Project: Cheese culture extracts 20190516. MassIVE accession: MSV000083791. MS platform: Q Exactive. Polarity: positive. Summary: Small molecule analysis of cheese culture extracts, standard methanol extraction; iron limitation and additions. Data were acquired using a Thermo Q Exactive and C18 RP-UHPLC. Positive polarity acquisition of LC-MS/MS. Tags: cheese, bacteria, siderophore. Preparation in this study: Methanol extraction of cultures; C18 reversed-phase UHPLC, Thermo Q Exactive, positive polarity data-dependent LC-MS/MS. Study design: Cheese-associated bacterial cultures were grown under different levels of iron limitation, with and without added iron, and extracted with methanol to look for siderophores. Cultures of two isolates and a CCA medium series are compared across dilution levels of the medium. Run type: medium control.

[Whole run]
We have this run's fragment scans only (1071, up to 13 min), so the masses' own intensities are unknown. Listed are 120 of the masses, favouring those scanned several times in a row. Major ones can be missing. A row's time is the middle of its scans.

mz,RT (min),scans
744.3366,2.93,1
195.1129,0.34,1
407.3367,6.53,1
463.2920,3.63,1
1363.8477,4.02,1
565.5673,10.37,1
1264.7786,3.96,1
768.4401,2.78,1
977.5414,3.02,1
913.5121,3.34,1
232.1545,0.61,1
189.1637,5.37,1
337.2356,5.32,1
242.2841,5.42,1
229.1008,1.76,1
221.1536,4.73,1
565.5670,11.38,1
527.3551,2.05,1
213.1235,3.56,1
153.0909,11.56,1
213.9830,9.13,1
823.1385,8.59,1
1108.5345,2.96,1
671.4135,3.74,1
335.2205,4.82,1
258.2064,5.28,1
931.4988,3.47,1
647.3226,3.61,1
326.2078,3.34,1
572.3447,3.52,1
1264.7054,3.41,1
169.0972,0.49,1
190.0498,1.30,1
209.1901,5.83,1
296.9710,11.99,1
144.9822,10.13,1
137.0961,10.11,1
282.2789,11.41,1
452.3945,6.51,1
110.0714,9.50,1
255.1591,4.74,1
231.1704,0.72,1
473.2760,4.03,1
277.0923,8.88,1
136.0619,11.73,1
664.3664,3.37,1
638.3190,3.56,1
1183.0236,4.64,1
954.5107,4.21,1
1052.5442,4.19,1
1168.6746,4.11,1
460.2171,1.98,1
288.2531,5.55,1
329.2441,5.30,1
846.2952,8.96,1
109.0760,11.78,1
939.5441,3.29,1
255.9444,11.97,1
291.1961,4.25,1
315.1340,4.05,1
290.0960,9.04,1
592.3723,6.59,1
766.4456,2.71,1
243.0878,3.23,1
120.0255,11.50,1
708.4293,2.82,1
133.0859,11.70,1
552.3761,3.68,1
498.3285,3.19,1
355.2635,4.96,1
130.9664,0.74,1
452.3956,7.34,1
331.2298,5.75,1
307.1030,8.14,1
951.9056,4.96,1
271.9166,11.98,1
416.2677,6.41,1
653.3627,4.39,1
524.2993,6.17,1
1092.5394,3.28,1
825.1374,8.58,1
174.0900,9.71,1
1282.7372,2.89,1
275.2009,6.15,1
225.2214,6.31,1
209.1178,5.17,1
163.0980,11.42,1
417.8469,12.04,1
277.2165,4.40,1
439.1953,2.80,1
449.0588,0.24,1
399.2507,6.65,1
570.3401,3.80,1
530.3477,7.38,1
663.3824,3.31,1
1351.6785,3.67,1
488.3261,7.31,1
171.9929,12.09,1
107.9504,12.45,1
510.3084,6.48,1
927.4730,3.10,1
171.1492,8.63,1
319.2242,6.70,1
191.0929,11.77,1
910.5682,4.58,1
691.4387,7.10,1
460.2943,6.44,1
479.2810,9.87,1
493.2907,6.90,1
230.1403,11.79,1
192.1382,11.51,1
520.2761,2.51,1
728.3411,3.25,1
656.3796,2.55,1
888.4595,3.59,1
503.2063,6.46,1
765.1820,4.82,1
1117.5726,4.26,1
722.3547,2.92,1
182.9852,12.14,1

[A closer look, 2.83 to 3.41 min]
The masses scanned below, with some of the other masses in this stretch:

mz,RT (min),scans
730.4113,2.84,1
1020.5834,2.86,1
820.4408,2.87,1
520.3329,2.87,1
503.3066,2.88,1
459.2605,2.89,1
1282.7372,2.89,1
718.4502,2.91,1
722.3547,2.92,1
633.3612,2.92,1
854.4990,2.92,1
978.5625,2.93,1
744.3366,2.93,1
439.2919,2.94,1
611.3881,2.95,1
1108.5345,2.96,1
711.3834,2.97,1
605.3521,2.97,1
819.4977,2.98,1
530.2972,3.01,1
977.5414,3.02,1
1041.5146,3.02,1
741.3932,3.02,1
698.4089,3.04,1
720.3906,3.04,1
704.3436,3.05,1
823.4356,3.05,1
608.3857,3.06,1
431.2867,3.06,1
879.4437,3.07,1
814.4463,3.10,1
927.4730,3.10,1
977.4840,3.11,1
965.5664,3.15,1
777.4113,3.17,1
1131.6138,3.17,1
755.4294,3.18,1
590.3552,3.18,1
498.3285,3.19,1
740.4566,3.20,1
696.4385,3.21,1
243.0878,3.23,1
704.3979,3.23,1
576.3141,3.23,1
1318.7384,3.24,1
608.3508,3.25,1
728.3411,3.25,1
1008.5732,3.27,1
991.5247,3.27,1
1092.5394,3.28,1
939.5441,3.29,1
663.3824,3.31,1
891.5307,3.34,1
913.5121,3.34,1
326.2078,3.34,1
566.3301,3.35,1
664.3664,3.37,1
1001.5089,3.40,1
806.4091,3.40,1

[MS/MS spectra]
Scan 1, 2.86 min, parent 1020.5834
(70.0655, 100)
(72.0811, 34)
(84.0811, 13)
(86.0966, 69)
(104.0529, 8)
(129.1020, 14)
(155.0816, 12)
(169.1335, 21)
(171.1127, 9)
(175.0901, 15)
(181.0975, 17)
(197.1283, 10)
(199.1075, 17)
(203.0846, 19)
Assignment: Ion formula probably C46H78N13O13+. Likely class: Polypeptides.
Peaks: 70.0655 C4H8N+; 72.0811 C4H10N+; 84.0811 C5H10N+; 86.0966 C5H12N+; 129.1020 C6H13N2O+; 155.0816 C7H11N2O2+; 169.1335 C9H17N2O+; 171.1127 C8H15N2O2+; 181.0975 C9H13N2O2+; 197.1283 C10H17N2O2+; 199.1075 C9H15N2O3+

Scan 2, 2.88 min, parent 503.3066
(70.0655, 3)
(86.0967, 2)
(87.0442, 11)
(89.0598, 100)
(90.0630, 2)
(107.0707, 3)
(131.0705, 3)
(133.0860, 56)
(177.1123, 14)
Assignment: [M+H]+ of undecaethylene glycol (C22H46O12); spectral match. C(COCCOCCOCCOCCO)OCCOCCOCCOCCOCCOCCO A positional isomer or stereoisomer could give the same spectrum.
Peaks: 87.0442 C4H7O2+; 89.0598 C4H9O2+ (piece *CCOCCO); 107.0707 C4H11O3+ (piece *OCCOCCO); 131.0705 C6H11O3+; 133.0860 C6H13O3+ (piece *CCOCCOCCO); 177.1123 C8H17O4+ (piece *CCOCCOCCOCCO)

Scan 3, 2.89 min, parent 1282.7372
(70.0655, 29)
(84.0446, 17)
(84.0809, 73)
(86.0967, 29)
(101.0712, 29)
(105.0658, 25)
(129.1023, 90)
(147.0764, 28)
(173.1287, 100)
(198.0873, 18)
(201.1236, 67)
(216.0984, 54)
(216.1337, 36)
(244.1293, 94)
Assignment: Tentatively CCC(C)C(N)C(=O)N1CCCC1C(=O)NC(C(=O)NC(CCC(N)=O)C(=O)NC(Cc1ccc(O)cc1)C(=O)O)C(C)CC or a related isomer (C31H48N6O8, [2M+NH4]+). Likely class: Polypeptides. Another ion of the same compound would help confirm this.
Peaks: 70.0655 C4H8N+; 84.0446 C4H6NO+; 84.0809 C5H10N+; 86.0967 C5H12N+; 101.0712 C4H9N2O+; 105.0658 C3H9N2O2+; 129.1023 C6H13N2O+; 147.0764 C5H11N2O3+; 173.1287 C8H17N2O2+; 198.0873 C8H12N3O3+; 201.1236 C9H17N2O3+; 216.0984 C8H14N3O4+; 216.1337 C9H18N3O3+; 244.1293 C10H18N3O4+

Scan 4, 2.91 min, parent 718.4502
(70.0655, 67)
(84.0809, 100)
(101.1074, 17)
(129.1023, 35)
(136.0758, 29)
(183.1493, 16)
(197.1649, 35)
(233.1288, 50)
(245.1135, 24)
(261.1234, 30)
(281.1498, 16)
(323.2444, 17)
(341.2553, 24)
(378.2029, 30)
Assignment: Ion C36H60N7O8+, likely [M+H]+ of C36H59N7O8; structure open. Likely class: Polypeptides.
Peaks: 70.0655 C4H8N+; 84.0809 C5H10N+; 101.1074 C5H13N2+; 129.1023 C6H13N2O+; 136.0758 C8H10NO+; 183.1493 C10H19N2O+; 197.1649 C11H21N2O+; 233.1288 C13H17N2O2+; 245.1135 C10H17N2O5+; 261.1234 C14H17N2O3+; 281.1498 C14H21N2O4+; 323.2444 C17H31N4O2+; 341.2553 C17H33N4O3+

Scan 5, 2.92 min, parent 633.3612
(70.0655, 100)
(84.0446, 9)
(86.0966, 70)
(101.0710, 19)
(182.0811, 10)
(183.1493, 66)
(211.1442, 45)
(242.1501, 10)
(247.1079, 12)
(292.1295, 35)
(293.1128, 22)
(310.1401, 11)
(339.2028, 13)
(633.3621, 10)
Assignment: Elutes with scan 3, and together they fit one molecule, C31H48N6O8, as [2M+NH4]+ there and [M+H]+ here. Tentatively CCC(C)C(N)C(=O)N1CCCC1C(=O)NC(C(=O)NC(CCC(N)=O)C(=O)NC(Cc1ccc(O)cc1)C(=O)O)C(C)CC or a related isomer (C31H48N6O8, [M+H]+). Likely class: Polypeptides.
Peaks: 70.0655 C4H8N+; 84.0446 C4H6NO+; 86.0966 C5H12N+; 101.0710 C4H9N2O+; 182.0811 C9H12NO3+; 183.1493 C10H19N2O+; 211.1442 C11H19N2O2+; 242.1501 C11H20N3O3+; 247.1079 C13H15N2O3+; 292.1295 C14H18N3O4+; 293.1128 C14H17N2O5+; 310.1401 C14H20N3O5+; 633.3621 C31H49N6O8+ precursor

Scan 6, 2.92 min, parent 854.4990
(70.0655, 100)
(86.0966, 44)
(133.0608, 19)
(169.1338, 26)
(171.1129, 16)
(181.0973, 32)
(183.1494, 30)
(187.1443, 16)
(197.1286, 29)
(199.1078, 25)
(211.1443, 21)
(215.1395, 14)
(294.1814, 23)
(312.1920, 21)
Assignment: Small ions: 171.1129 C8H15N2O2+, 169.1338 C9H17N2O+, 86.0966 C5H12N+, 70.0655 C4H8N+. Commonly read as 86.0966 (leucine or isoleucine immonium), 70.0655 (proline immonium), though other structures fit. No confident formula. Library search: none.

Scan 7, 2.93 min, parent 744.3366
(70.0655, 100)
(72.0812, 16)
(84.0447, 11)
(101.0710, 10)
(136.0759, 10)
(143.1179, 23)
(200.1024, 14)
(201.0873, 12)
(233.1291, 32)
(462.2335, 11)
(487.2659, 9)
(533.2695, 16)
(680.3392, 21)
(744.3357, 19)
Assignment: Small ions: 143.1179 C7H15N2O+, 136.0759 C8H10NO+, 101.0710 C4H9N2O+, 84.0447 C4H6NO+, 72.0812 C4H10N+, 70.0655 C4H8N+. Commonly read as 70.0655 (proline immonium), though other structures fit. No confident formula. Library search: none.

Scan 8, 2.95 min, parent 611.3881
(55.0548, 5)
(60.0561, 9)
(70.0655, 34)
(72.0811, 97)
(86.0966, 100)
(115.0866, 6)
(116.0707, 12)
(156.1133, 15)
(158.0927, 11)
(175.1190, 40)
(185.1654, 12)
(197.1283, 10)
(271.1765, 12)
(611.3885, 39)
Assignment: Ion formula C28H51N8O7+; adduct and structure open. Likely class: Polypeptides.
Peaks: 55.0548 C4H7+; 70.0655 C4H8N+; 72.0811 C4H10N+; 86.0966 C5H12N+; 115.0866 C5H11N2O+; 116.0707 C5H10NO2+; 156.1133 C7H14N3O+; 158.0927 C6H12N3O2+; 175.1190 C6H15N4O2+; 185.1654 C10H21N2O+; 197.1283 C10H17N2O2+; 271.1765 C12H23N4O3+; 611.3885 C28H51N8O7+ precursor

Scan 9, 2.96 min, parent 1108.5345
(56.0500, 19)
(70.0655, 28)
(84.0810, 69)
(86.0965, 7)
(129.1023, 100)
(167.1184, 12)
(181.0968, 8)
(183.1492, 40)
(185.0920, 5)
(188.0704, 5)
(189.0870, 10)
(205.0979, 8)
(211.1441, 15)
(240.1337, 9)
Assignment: Small ions: 167.1184 C9H15N2O+, 129.1023 C6H13N2O+, 86.0965 C5H12N+, 84.0810 C5H10N+, 70.0655 C4H8N+, 56.0500 C3H6N+. Commonly read as 84.0810 (lysine or pipecolate immonium), 70.0655 (proline immonium), though other structures fit. No confident formula. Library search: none.

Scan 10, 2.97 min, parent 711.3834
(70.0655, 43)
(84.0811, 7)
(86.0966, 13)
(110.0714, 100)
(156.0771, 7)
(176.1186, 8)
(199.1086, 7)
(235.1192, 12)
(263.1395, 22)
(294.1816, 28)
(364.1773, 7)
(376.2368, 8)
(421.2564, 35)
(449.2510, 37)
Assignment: Ion formula probably C35H51N8O8+.
Peaks: 70.0655 C4H8N+; 84.0811 C5H10N+; 86.0966 C5H12N+; 110.0714 C5H8N3+; 156.0771 C6H10N3O2+; 176.1186 C10H14N3+; 199.1086 C9H15N2O3+; 235.1192 C11H15N4O2+; 263.1395 C14H19N2O3+; 294.1816 C15H24N3O3+; 364.1773 C20H22N5O2+; 421.2564 C20H33N6O4+; 449.2510 C21H33N6O5+

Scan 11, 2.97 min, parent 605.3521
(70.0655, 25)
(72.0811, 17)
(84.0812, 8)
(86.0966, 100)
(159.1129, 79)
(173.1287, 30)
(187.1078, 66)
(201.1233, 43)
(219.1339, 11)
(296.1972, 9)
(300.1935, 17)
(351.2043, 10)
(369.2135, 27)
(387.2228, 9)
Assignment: Tentatively CC(C)CC(NC(=O)C(CO)NC(=O)C(CC(C)C)NC(=O)C(NC(=O)C(N)CO)C(C)C)C(=O)NC(CO)C(=O)O or a related isomer (C26H48N6O10, [M+H]+).
Peaks: 70.0655 C4H8N+; 72.0811 C4H10N+; 84.0812 C5H10N+; 86.0966 C5H12N+; 159.1129 C7H15N2O2+; 173.1287 C8H17N2O2+; 187.1078 C8H15N2O3+; 201.1233 C9H17N2O3+; 219.1339 C9H19N2O4+; 296.1972 C15H26N3O3+; 387.2228 C16H35O10+
Ranked candidates for C26H48N6O10 [M+H]+: CC(C)CC(NC(=O)C(CO)NC(=O)C(CC(C)C)NC(=O)C(NC(=O)C(N)CO)C(C)C)C(=O)NC(CO)C(=O)O (0.17); something else (0.83)

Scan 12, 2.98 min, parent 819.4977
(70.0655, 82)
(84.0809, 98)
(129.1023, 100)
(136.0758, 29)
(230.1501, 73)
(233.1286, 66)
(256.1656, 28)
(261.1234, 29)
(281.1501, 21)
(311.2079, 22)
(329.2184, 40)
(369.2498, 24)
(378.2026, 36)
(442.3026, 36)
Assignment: Ion C40H67N8O10+, likely [M+H]+ of C40H66N8O10; structure open.
Peaks: 70.0655 C4H8N+; 84.0809 C5H10N+; 129.1023 C6H13N2O+; 136.0758 C8H10NO+; 230.1501 C10H20N3O3+; 233.1286 C13H17N2O2+; 256.1656 C12H22N3O3+; 261.1234 C14H17N2O3+; 281.1501 C14H21N2O4+; 311.2079 C15H27N4O3+; 329.2184 C15H29N4O4+; 378.2026 C19H28N3O5+

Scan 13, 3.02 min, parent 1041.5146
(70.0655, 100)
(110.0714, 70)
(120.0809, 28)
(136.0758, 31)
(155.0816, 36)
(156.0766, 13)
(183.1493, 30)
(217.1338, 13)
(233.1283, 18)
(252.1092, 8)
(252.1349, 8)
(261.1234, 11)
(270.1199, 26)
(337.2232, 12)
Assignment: Tentatively CCC(C)C(NC(=O)C1CCCN1C(=O)CNC(=O)C1CCCN1C(=O)C(Cc1ccccc1)NC(=O)C1CCCN1C(=O)C(N)Cc1ccc(O)cc1)C(=O)NC(Cc1cnc[nH]1)C(=O)NC(CC(N)=O)C(=O)O or a related isomer (C51H68N12O12, [M+H]+). Likely class: Carboxylic acids and derivatives.
Peaks: 70.0655 C4H8N+; 110.0714 C5H8N3+; 120.0809 C8H10N+; 136.0758 C8H10NO+; 155.0816 C7H11N2O2+; 156.0766 C6H10N3O2+; 183.1493 C10H19N2O+; 217.1338 C13H17N2O+; 233.1283 C13H17N2O2+; 252.1092 C10H14N5O3+; 252.1349 C12H18N3O3+; 261.1234 C14H17N2O3+; 270.1199 C10H16N5O4+
Ranked candidates for C51H68N12O12 [M+H]+: CCC(C)C(NC(=O)C1CCCN1C(=O)CNC(=O)C1CCCN1C(=O)C(Cc1ccccc1)NC(=O)C1CCCN1C(=O)C(N)Cc1ccc(O)cc1)C(=O)NC(Cc1cnc[nH]1)C(=O)NC(CC(N)=O)C(=O)O (0.11); something else (0.89)

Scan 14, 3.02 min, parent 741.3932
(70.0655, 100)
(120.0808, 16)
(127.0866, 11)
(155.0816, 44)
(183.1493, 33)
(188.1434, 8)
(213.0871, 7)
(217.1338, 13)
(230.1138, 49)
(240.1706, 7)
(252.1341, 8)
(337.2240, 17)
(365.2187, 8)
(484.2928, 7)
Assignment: Ion C36H53N8O9+, likely [M+H]+ of C36H52N8O9; structure open.
Peaks: 70.0655 C4H8N+; 120.0808 C8H10N+; 127.0866 C6H11N2O+; 155.0816 C7H11N2O2+; 183.1493 C10H19N2O+; 188.1434 C13H18N+; 213.0871 C9H13N2O4+; 217.1338 C13H17N2O+; 230.1138 C9H16N3O4+; 240.1706 C12H22N3O2+; 252.1341 C12H18N3O3+; 337.2240 C17H29N4O3+; 484.2928 C26H38N5O4+
Ranked candidates for C36H52N8O9 [M+H]+: CCC(C)C(NC(=O)C1CCCN1C(=O)CNC(=O)C1CCCN1C(=O)C(N)Cc1ccccc1)C(=O)N1CCCC1C(=O)NC(CC(N)=O)C(=O)O (0.39); something else (0.61)

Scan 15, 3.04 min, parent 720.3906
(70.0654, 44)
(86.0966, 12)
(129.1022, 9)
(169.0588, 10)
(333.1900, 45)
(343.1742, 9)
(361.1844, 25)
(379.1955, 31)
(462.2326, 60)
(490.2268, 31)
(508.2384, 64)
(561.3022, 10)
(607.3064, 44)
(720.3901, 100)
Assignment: Ion C32H55N7NaO10+, likely [M+Na]+ of C32H55N7O10; structure open.
Peaks: 70.0654 C4H8N+; 86.0966 C5H12N+; 129.1022 C6H13N2O+; 169.0588 C5H10N2NaO3+; 607.3064 C26H44N6NaO9+ loss of C6H11NO; 720.3901 C32H55N7NaO10+ precursor

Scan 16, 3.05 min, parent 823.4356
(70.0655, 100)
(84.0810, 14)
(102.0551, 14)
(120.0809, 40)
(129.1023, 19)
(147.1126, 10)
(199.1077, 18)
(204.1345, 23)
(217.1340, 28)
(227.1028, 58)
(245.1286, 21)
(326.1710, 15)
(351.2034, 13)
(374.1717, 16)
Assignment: Ion formula probably C41H59N8O10+. The call may need more than this one scan.
Peaks: 70.0655 C4H8N+; 84.0810 C5H10N+; 102.0551 C4H8NO2+; 120.0809 C8H10N+; 129.1023 C6H13N2O+; 147.1126 C6H15N2O2+; 199.1077 C9H15N2O3+; 204.1345 C8H18N3O3+; 217.1340 C13H17N2O+; 227.1028 C10H15N2O4+; 245.1286 C14H17N2O2+; 326.1710 C15H24N3O5+

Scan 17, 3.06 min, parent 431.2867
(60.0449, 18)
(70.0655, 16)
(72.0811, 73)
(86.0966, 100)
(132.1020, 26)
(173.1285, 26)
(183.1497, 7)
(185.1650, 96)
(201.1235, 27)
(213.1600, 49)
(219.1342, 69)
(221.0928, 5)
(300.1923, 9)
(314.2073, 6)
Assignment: Ion C20H39N4O6+, likely [M+H]+ of C20H38N4O6; structure open. Likely class: Polypeptides.
Peaks: 60.0449 C2H6NO+; 70.0655 C4H8N+; 72.0811 C4H10N+; 86.0966 C5H12N+; 132.1020 C6H14NO2+; 173.1285 C8H17N2O2+; 183.1497 C10H19N2O+; 185.1650 C10H21N2O+; 201.1235 C9H17N2O3+; 213.1600 C11H21N2O2+; 219.1342 C9H19N2O4+; 221.0928 C11H13N2O3+; 300.1923 C14H26N3O4+ loss of C6H13NO2; 314.2073 C15H28N3O4+ loss of C5H11NO2

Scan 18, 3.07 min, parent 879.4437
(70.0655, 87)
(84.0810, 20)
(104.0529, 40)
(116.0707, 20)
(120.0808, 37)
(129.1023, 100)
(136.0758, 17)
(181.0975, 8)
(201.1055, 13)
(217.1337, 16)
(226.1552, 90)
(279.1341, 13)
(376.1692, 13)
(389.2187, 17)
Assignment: Ion formula probably C44H63N8O9S+.
Peaks: 70.0655 C4H8N+; 84.0810 C5H10N+; 104.0529 C4H10NS+; 116.0707 C5H10NO2+; 120.0808 C8H10N+; 129.1023 C6H13N2O+; 136.0758 C8H10NO+; 217.1337 C13H17N2O+; 226.1552 C11H20N3O2+
Ranked candidates for C44H62N8O9S [M+H]+: CSCCC(N)C(=O)N1CCCC1C(=O)NC(Cc1ccccc1)C(=O)N1CCCC1C(=O)NC(CCCCN)C(=O)NC(Cc1ccc(O)cc1)C(=O)N1CCCC1C(=O)O (0.22); something else (0.78)

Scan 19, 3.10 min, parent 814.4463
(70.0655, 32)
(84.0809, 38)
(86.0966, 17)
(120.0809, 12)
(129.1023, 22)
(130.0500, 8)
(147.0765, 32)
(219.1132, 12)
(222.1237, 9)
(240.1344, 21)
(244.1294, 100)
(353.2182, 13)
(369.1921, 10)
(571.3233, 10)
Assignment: Small ions: 147.0765 C5H11N2O3+, 130.0500 C5H8NO3+, 129.1023 C6H13N2O+, 120.0809 C8H10N+, 86.0966 C5H12N+, 84.0809 C5H10N+, 70.0655 C4H8N+. Commonly read as 86.0966 (leucine or isoleucine immonium), 84.0809 (lysine or pipecolate immonium), 70.0655 (proline immonium), though other structures fit. No confident formula. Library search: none.

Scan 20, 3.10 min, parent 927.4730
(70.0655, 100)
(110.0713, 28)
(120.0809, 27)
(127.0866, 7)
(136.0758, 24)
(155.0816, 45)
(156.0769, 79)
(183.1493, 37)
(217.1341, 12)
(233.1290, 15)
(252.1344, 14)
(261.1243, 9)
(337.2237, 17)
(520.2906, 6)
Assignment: Tentatively CCC(C)C(NC(=O)C1CCCN1C(=O)CNC(=O)C1CCCN1C(=O)C(Cc1ccccc1)NC(=O)C1CCCN1C(=O)C(N)Cc1ccc(O)cc1)C(=O)NC(Cc1cnc[nH]1)C(=O)O or a related isomer (C47H62N10O10, [M+H]+).
Peaks: 70.0655 C4H8N+; 110.0713 C5H8N3+; 120.0809 C8H10N+; 127.0866 C6H11N2O+; 136.0758 C8H10NO+; 155.0816 C7H11N2O2+; 156.0769 C6H10N3O2+; 183.1493 C10H19N2O+; 217.1341 C13H17N2O+; 233.1290 C13H17N2O2+; 252.1344 C12H18N3O3+; 261.1243 C14H17N2O3+; 337.2237 C17H29N4O3+; 520.2906 C28H42NO8+
Ranked candidates for C47H62N10O10 [M+H]+: CCC(C)C(NC(=O)C1CCCN1C(=O)CNC(=O)C1CCCN1C(=O)C(Cc1ccccc1)NC(=O)C1CCCN1C(=O)C(N)Cc1ccc(O)cc1)C(=O)NC(Cc1cnc[nH]1)C(=O)O (0.36); something else (0.64)

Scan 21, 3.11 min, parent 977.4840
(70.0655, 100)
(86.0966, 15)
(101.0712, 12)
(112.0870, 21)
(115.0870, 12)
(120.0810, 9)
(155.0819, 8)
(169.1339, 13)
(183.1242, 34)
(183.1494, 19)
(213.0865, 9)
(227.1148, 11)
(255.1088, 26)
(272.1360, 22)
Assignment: Small ions: 169.1339 C9H17N2O+, 155.0819 C7H11N2O2+, 120.0810 C8H10N+, 115.0870 C5H11N2O+, 112.0870 C5H10N3+, 101.0712 C4H9N2O+, 86.0966 C5H12N+, 70.0655 C4H8N+. Commonly read as 86.0966 (leucine or isoleucine immonium), 70.0655 (proline immonium), though other structures fit. No confident formula. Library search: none.

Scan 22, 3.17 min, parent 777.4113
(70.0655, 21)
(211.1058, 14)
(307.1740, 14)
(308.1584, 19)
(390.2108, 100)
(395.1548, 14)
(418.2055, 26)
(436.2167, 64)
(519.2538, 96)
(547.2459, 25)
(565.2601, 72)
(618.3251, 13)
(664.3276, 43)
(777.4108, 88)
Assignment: Ion C34H58N8NaO11+, likely [M+Na]+ of C34H58N8O11; structure open.
Peaks: 70.0655 C4H8N+; 307.1740 C13H24N4NaO3+; 308.1584 C13H23N3NaO4+; 664.3276 C28H47N7NaO10+ loss of C6H11NO; 777.4108 C34H58N8NaO11+ precursor

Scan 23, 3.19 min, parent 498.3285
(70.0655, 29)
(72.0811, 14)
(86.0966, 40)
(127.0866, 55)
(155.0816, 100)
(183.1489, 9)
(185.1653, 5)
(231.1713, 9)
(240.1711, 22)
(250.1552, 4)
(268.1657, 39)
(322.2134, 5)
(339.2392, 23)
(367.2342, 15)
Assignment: Ion C24H44N5O6+, likely [M+H]+ of C24H43N5O6; structure open. Likely class: Polypeptides.
Peaks: 70.0655 C4H8N+; 72.0811 C4H10N+; 86.0966 C5H12N+; 127.0866 C6H11N2O+; 155.0816 C7H11N2O2+; 183.1489 C10H19N2O+; 185.1653 C10H21N2O+; 231.1713 C11H23N2O3+; 240.1711 C12H22N3O2+; 268.1657 C13H22N3O3+; 322.2134 C17H28N3O3+ loss of C7H16N2O3; 339.2392 C17H31N4O3+ loss of C7H13NO3; 367.2342 C18H31N4O4+ loss of C6H13NO2

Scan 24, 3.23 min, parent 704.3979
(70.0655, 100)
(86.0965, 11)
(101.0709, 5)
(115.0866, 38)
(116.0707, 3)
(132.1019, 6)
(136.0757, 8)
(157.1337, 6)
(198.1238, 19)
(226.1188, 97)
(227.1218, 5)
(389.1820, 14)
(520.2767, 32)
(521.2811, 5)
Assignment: Ion C34H54N7O9+, likely [M+H]+ of C34H53N7O9; structure open. Likely class: Polypeptides.
Peaks: 70.0655 C4H8N+; 86.0965 C5H12N+; 101.0709 C4H9N2O+; 115.0866 C5H11N2O+; 132.1019 C6H14NO2+; 136.0757 C8H10NO+; 157.1337 C8H17N2O+; 198.1238 C9H16N3O2+; 226.1188 C10H16N3O3+; 520.2767 C25H38N5O7+ loss of C9H16N2O2

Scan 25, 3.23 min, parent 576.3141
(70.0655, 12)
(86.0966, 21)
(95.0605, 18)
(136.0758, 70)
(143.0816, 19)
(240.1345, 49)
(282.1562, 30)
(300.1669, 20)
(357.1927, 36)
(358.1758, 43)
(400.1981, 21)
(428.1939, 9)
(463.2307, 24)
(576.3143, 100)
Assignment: Ion C27H42N7O7+, likely [M+H]+ of C27H41N7O7; structure open.
Peaks: 70.0655 C4H8N+; 86.0966 C5H12N+; 95.0605 C5H7N2+; 136.0758 C8H10NO+; 143.0816 C6H11N2O2+; 240.1345 C11H18N3O3+; 282.1562 C12H20N5O3+; 300.1669 C12H22N5O4+; 357.1927 C19H25N4O3+; 358.1758 C19H24N3O4+; 400.1981 C20H26N5O4+ loss of C7H16N2O3; 428.1939 C21H26N5O5+ loss of C6H16N2O2; 463.2307 C21H31N6O6+ loss of C6H11NO; 576.3143 C27H42N7O7+ precursor

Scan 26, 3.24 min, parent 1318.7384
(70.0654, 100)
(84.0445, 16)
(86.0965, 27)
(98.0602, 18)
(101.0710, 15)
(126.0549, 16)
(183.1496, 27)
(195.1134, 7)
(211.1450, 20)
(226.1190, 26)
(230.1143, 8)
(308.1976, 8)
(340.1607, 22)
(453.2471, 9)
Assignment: Ion formula probably C59H105ClN13O18+.
Peaks: 70.0654 C4H8N+; 84.0445 C4H6NO+; 86.0965 C5H12N+; 98.0602 C5H8NO+; 101.0710 C4H9N2O+; 183.1496 C10H19N2O+; 195.1134 C10H15N2O2+; 211.1450 C11H19N2O2+; 308.1976 C16H26N3O3+

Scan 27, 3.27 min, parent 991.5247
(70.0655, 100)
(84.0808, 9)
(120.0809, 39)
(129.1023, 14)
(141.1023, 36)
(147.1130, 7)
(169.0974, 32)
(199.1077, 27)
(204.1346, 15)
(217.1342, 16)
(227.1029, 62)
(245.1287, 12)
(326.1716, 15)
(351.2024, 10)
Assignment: Ion formula C49H71N10O12+; adduct and structure open.
Peaks: 70.0655 C4H8N+; 84.0808 C5H10N+; 120.0809 C8H10N+; 129.1023 C6H13N2O+; 141.1023 C7H13N2O+; 147.1130 C6H15N2O2+; 169.0974 C8H13N2O2+; 199.1077 C9H15N2O3+; 204.1346 C8H18N3O3+; 217.1342 C13H17N2O+; 227.1029 C10H15N2O4+; 245.1287 C14H17N2O2+

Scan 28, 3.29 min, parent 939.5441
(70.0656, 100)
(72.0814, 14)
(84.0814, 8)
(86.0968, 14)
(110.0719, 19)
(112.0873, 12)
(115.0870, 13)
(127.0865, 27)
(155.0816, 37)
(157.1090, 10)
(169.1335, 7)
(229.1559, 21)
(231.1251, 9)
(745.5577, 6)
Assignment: Ion formula probably C45H71N12O10+.
Peaks: 70.0656 C4H8N+; 72.0814 C4H10N+; 84.0814 C5H10N+; 86.0968 C5H12N+; 110.0719 C5H8N3+; 112.0873 C5H10N3+; 115.0870 C5H11N2O+; 127.0865 C6H11N2O+; 155.0816 C7H11N2O2+; 157.1090 C6H13N4O+; 169.1335 C9H17N2O+; 229.1559 C11H21N2O3+; 231.1251 C12H15N4O+

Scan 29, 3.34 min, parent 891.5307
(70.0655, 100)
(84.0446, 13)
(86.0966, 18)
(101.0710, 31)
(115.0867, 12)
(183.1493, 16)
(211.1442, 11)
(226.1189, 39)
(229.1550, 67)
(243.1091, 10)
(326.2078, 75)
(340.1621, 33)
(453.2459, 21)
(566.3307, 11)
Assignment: Tentatively CCC(C)C(NC(=O)C(CC(N)=O)NC(=O)C(CCC(N)=O)NC(=O)C1CCCN1C(=O)C(N)CC(C)C)C(=O)N1CCCC1C(=O)N1CCCC1C(=O)NC(CC(C)C)C(=O)O or a related isomer (C42H70N10O11, [M+H]+).
Peaks: 70.0655 C4H8N+; 84.0446 C4H6NO+; 86.0966 C5H12N+; 101.0710 C4H9N2O+; 115.0867 C5H11N2O+; 183.1493 C10H19N2O+; 211.1442 C11H19N2O2+; 226.1189 C10H16N3O3+; 229.1550 C11H21N2O3+; 243.1091 C9H15N4O4+; 326.2078 C16H28N3O4+; 340.1621 C14H22N5O5+
Ranked candidates for C42H70N10O11 [M+H]+: CCC(C)C(NC(=O)C(CC(N)=O)NC(=O)C(CCC(N)=O)NC(=O)C1CCCN1C(=O)C(N)CC(C)C)C(=O)N1CCCC1C(=O)N1CCCC1C(=O)NC(CC(C)C)C(=O)O (0.35); something else (0.65)

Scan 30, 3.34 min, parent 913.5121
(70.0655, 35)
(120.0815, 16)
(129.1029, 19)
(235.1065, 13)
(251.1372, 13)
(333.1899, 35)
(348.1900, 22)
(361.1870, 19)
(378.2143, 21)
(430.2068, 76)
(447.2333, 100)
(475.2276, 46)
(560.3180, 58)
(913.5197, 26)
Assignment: Comes out with scan 29, and the two masses fit one molecule, C42H70N10O11, as [M+H]+ there and [M+Na]+ here. Tentatively CCC(C)C(NC(=O)C(CC(N)=O)NC(=O)C(CCC(N)=O)NC(=O)C1CCCN1C(=O)C(N)CC(C)C)C(=O)N1CCCC1C(=O)N1CCCC1C(=O)NC(CC(C)C)C(=O)O or a related isomer (C42H70N10O11, [M+Na]+). Another ion of the same compound would help confirm this.
Peaks: 70.0655 C4H8N+; 120.0815 C8H10N+; 129.1029 C6H13N2O+; 913.5197 C42H70N10NaO11+ precursor

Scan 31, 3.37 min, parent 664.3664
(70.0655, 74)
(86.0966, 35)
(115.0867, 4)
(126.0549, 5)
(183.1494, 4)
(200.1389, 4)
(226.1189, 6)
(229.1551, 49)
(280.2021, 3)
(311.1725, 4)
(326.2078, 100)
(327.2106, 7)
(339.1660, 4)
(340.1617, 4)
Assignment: Ion formula C31H50N7O9+; adduct and structure open.
Peaks: 70.0655 C4H8N+; 86.0966 C5H12N+; 126.0549 C6H8NO2+; 200.1389 C9H18N3O2+; 226.1189 C10H16N3O3+; 229.1551 C11H21N2O3+; 311.1725 C14H23N4O4+; 326.2078 C16H28N3O4+

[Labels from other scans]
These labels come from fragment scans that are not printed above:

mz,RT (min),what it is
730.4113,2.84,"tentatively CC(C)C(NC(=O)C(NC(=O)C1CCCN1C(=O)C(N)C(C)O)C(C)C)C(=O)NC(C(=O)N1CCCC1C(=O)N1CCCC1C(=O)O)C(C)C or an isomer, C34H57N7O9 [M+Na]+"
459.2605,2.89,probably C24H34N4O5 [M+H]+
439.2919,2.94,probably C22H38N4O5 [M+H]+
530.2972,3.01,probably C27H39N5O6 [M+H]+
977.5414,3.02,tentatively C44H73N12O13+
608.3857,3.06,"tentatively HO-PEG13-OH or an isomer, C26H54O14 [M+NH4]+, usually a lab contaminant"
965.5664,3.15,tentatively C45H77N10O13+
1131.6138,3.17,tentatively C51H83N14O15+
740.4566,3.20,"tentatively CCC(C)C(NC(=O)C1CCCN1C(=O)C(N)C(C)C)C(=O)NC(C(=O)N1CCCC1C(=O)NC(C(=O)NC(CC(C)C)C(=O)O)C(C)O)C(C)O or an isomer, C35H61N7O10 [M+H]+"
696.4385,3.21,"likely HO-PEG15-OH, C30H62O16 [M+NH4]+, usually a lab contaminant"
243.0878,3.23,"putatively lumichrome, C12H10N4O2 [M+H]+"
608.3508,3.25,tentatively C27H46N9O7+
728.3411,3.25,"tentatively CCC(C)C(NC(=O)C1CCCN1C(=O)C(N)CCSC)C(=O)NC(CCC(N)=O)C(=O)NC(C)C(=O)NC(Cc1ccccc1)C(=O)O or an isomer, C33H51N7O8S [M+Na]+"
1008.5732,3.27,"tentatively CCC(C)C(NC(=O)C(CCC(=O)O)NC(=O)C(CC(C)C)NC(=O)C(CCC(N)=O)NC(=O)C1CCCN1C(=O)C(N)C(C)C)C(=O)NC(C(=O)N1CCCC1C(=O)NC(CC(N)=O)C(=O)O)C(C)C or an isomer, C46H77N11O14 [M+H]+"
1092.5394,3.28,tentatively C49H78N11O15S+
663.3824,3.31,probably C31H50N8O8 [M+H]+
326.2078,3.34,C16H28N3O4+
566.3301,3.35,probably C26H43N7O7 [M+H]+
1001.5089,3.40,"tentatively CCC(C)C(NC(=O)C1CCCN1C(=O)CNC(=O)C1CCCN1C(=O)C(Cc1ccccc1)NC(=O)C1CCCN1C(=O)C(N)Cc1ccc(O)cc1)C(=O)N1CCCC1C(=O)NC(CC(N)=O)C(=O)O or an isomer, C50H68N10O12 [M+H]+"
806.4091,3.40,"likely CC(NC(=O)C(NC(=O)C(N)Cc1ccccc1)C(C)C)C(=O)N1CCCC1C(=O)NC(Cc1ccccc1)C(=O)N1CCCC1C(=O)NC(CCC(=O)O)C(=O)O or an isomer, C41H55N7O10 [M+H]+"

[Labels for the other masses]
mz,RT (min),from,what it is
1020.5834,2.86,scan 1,tentatively C46H78N13O13+
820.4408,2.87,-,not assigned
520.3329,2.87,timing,"probably [M+NH4]+ of the molecule that gives 503.3066 (putatively undecaethylene glycol), usually a lab contaminant"
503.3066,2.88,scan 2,"putatively undecaethylene glycol, C22H46O12 [M+H]+, usually a lab contaminant"
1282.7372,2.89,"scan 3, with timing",probably [2M+NH4]+ of the molecule that gives 633.3612 (C31H48N6O8)
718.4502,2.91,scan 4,probably C36H59N7O8 [M+H]+
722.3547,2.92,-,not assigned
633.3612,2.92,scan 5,"tentatively CCC(C)C(N)C(=O)N1CCCC1C(=O)NC(C(=O)NC(CCC(N)=O)C(=O)NC(Cc1ccc(O)cc1)C(=O)O)C(C)CC or an isomer, C31H48N6O8 [M+H]+"
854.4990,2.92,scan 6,not assigned
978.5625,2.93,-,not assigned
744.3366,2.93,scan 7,not assigned
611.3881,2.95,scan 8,C28H51N8O7+
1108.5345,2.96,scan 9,not assigned
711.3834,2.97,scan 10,tentatively C35H51N8O8+
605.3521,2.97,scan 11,"tentatively CC(C)CC(NC(=O)C(CO)NC(=O)C(CC(C)C)NC(=O)C(NC(=O)C(N)CO)C(C)C)C(=O)NC(CO)C(=O)O or an isomer, C26H48N6O10 [M+H]+"
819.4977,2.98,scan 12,probably C40H66N8O10 [M+H]+
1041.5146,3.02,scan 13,"tentatively CCC(C)C(NC(=O)C1CCCN1C(=O)CNC(=O)C1CCCN1C(=O)C(Cc1ccccc1)NC(=O)C1CCCN1C(=O)C(N)Cc1ccc(O)cc1)C(=O)NC(Cc1cnc[nH]1)C(=O)NC(CC(N)=O)C(=O)O or an isomer, C51H68N12O12 [M+H]+"
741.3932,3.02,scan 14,probably C36H52N8O9 [M+H]+
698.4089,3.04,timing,probably [M+H]+ of the molecule that gives 720.3906 (C32H55N7O10)
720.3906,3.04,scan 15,probably C32H55N7O10 [M+Na]+
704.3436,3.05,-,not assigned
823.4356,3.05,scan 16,tentatively C41H59N8O10+
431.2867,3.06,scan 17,probably C20H38N4O6 [M+H]+
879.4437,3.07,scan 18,tentatively C44H63N8O9S+
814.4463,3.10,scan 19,not assigned
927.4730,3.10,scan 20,"tentatively CCC(C)C(NC(=O)C1CCCN1C(=O)CNC(=O)C1CCCN1C(=O)C(Cc1ccccc1)NC(=O)C1CCCN1C(=O)C(N)Cc1ccc(O)cc1)C(=O)NC(Cc1cnc[nH]1)C(=O)O or an isomer, C47H62N10O10 [M+H]+"
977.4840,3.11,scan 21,not assigned
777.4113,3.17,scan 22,probably C34H58N8O11 [M+Na]+
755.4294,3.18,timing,probably [M+H]+ of the molecule that gives 777.4113 (C34H58N8O11)
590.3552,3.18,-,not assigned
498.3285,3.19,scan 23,probably C24H43N5O6 [M+H]+
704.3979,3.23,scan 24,probably C34H53N7O9 [M+H]+
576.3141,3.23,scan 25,probably C27H41N7O7 [M+H]+
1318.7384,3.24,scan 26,tentatively C59H105ClN13O18+
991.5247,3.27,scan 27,C49H71N10O12+
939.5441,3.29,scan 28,tentatively C45H71N12O10+
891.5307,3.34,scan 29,"tentatively CCC(C)C(NC(=O)C(CC(N)=O)NC(=O)C(CCC(N)=O)NC(=O)C1CCCN1C(=O)C(N)CC(C)C)C(=O)N1CCCC1C(=O)N1CCCC1C(=O)NC(CC(C)C)C(=O)O or an isomer, C42H70N10O11 [M+H]+"
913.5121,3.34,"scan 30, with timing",probably [M+Na]+ of the molecule that gives 891.5307 (C42H70N10O11)
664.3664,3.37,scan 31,C31H50N7O9+

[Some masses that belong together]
- At 2.88 min, 2 masses probably come from one molecule, putatively undecaethylene glycol (C22H46O12), usually a lab contaminant: 503.3066 [M+H]+ and 520.3329 [M+NH4]+.
- At 2.92 min, 2 masses probably come from one molecule, tentatively CCC(C)C(N)C(=O)N1CCCC1C(=O)NC(C(=O)NC(CCC(N)=O)C(=O)NC(Cc1ccc(O)cc1)C(=O)O)C(C)CC or an isomer (C31H48N6O8): 633.3612 [M+H]+ and 1282.7372 [2M+NH4]+.
- At 3.04 min, 2 masses probably come from one molecule, C32H55N7O10: 720.3906 [M+Na]+ and 698.4089 [M+H]+.
- At 3.17 min, 2 masses probably come from one molecule, C34H58N8O11: 777.4113 [M+Na]+ and 755.4294 [M+H]+.
- At 3.34 min, 2 masses probably come from one molecule, tentatively CCC(C)C(NC(=O)C(CC(N)=O)NC(=O)C(CCC(N)=O)NC(=O)C1CCCN1C(=O)C(N)CC(C)C)C(=O)N1CCCC1C(=O)N1CCCC1C(=O)NC(CC(C)C)C(=O)O or an isomer (C42H70N10O11): 891.5307 [M+H]+ and 913.5121 [M+Na]+.